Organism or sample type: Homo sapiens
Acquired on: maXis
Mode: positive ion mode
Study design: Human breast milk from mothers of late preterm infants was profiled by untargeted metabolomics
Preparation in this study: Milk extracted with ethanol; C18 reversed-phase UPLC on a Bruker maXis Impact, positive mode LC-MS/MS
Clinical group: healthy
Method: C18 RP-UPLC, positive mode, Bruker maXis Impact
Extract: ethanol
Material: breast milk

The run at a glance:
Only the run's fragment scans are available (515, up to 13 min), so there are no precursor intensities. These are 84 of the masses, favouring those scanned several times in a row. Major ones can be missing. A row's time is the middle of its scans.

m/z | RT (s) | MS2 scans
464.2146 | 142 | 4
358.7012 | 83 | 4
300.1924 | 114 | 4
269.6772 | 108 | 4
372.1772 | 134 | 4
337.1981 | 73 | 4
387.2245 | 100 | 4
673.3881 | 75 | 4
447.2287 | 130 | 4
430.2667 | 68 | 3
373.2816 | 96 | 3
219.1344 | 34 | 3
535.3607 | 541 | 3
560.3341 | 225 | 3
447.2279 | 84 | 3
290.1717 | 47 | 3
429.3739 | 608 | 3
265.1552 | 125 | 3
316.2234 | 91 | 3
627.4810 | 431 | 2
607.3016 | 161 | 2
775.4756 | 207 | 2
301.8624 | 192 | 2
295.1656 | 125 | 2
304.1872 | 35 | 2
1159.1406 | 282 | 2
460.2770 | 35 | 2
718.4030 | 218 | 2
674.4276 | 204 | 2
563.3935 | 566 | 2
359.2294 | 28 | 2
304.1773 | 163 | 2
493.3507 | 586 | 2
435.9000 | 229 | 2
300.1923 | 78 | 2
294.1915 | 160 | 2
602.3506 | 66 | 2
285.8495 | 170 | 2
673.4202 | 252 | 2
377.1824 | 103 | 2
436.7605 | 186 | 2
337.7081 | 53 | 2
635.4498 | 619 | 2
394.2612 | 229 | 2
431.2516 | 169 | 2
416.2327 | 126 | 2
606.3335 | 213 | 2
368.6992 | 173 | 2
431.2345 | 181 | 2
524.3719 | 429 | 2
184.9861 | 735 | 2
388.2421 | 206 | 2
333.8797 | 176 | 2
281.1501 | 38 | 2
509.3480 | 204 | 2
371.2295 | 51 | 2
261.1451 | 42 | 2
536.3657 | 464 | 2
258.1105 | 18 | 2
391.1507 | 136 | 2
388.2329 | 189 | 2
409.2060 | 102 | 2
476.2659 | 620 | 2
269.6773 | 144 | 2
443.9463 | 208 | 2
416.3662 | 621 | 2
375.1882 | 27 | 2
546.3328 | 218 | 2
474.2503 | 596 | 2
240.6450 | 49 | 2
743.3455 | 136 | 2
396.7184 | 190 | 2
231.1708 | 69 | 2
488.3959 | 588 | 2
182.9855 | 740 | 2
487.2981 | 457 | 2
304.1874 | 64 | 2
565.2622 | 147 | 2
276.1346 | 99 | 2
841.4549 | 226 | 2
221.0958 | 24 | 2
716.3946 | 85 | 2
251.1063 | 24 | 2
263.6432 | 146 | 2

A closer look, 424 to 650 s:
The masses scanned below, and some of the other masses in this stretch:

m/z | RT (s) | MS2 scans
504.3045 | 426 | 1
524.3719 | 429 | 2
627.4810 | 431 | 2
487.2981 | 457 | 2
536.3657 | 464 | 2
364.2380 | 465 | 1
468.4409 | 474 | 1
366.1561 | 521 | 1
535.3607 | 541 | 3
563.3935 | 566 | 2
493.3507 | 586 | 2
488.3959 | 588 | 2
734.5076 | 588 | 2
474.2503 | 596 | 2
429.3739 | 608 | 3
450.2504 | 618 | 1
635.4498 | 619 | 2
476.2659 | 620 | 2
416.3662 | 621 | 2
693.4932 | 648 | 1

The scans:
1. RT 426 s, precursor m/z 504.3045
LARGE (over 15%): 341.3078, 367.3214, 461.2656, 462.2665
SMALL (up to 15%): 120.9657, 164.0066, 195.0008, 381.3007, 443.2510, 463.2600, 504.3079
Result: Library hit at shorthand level: LPE 18:0 | C23H48NO7P | [M+Na]+. Belongs to lysophosphatidylethanolamine.
Peak formulas, by exact mass:
  504.3079 precursor
  461.2656 C21H43NaO7P+ (C2H5N lost)

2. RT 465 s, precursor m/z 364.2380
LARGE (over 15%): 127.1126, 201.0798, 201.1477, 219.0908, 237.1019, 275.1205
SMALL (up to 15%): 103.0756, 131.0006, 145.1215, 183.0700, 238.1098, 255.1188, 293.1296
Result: Small ions: 127.1126 C8H15O+, 103.0756 C5H11O2+. Formula: undetermined. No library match.

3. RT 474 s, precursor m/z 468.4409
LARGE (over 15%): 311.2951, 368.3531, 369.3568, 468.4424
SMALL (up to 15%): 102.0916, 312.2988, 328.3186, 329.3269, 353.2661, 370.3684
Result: Tentatively CCCCCCCCCCCCCCCCCC(=O)OCCN1C(C)(C)CC(O)CC1(C)C or a related isomer (C29H57NO3, [M+H]+). Confidence 0.62. Likely class: Fatty Acyls.
Peak formulas, by exact mass:
  468.4424 precursor
  370.3684 C23H48NO2+ (C6H10O lost)
  368.3531 C23H46NO2+
  311.2951 C20H39O2+
  102.0916 C5H12NO+

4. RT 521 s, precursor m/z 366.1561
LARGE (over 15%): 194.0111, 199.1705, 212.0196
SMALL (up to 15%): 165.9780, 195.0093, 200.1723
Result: C19H28NO2S2+; most likely C19H27NO2S2 as [M+H]+. No structure assigned. Confidence 0.81.
Peak formulas, by exact mass:
  212.0196 C9H10NOS2+
  199.1705 C12H23O2+
  165.9780 C7H4NS2+
Candidates for C19H27NO2S2 [M+H]+, with the chance of each:
  22% CCCCCCCCCC(=O)OCCSc1nc2ccccc2s1 (in silico)
  78% something else

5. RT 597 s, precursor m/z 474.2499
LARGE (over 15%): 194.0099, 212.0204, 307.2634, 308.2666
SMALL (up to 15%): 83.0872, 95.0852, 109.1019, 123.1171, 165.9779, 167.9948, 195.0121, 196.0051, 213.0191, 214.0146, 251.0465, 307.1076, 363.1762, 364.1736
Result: C27H40NO2S2+; most likely C27H39NO2S2 as [M+H]+. No structure assigned. Confidence 0.96. Likely class: Benzothiazoles.
Peak formulas, by exact mass:
  307.2634 C20H35O2+
  307.1076 C16H21NOS2+•
  212.0204 C9H10NOS2+
  194.0099 C9H8NS2+
  167.9948 C7H6NS2+
  165.9779 C7H4NS2+
  109.1019 C8H13+
  95.0852 C7H11+
Candidates for C27H39NO2S2 [M+H]+, with the chance of each:
  22% CCCCCC=CCC=CCCCCCCCC(=O)OCCSc1nc2ccccc2s1 (in silico)
  78% something else

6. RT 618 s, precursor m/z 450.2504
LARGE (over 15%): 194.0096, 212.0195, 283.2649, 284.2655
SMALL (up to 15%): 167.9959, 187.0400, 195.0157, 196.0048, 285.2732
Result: Formula candidates: C24H36NO7+, score 0.51. Assuming C24H36NO7+: peaks explained: 212.0195 C8H6NO6+, 187.0400 C11H7O3+. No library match.

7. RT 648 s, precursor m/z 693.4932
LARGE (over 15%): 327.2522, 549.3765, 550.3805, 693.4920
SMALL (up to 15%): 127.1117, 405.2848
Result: [M+Na]+ of C38H70O9; best candidate, uncertain: CCCCCCCC(=O)OCC(COCC(COC(=O)CCCCCCC)OC(=O)CCCCCCC)OC(=O)CCCCCCC. Confidence 0.60. Likely class: Glycerolipids.
Peak formulas, by exact mass:
  693.4920 precursor
  549.3765 C30H54NaO7+
  405.2848 C21H41O7+
  127.1117 C8H15O+
Candidates for C38H70O9 [M+Na]+, with the chance of each:
  60% CCCCCCCC(=O)OCC(COCC(COC(=O)CCCCCCC)OC(=O)CCCCCCC)OC(=O)CCCCCCC
  6% CCCCCCCC(=O)OCC(O)CC(CCCCCC)C(=O)OC(COC(=O)CCCCCCC)COC(=O)CCCCCCC
  34% something else

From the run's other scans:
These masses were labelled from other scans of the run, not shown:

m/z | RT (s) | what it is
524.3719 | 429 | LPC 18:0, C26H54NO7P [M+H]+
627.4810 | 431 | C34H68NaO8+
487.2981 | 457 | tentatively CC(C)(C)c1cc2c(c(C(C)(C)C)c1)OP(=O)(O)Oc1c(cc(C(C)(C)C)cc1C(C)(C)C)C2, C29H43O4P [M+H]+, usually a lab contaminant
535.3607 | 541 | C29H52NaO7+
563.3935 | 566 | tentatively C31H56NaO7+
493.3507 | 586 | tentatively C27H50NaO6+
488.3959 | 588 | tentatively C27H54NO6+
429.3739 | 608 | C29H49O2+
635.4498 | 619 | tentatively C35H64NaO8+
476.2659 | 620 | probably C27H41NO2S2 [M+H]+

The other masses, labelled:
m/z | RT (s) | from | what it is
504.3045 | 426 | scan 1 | putatively LPE 18:0, C23H48NO7P [M+Na]+
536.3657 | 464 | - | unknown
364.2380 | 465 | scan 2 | unknown
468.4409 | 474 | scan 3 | tentatively CCCCCCCCCCCCCCCCCC(=O)OCCN1C(C)(C)CC(O)CC1(C)C or an isomer, C29H57NO3 [M+H]+, usually a lab contaminant
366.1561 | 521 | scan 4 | probably C19H27NO2S2 [M+H]+
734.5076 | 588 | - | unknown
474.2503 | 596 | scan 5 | probably C27H39NO2S2 [M+H]+
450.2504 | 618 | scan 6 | unknown
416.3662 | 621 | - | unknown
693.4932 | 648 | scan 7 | tentatively CCCCCCCC(=O)OCC(COCC(COC(=O)CCCCCCC)OC(=O)CCCCCCC)OC(=O)CCCCCCC, C38H70O9 [M+Na]+, usually a lab contaminant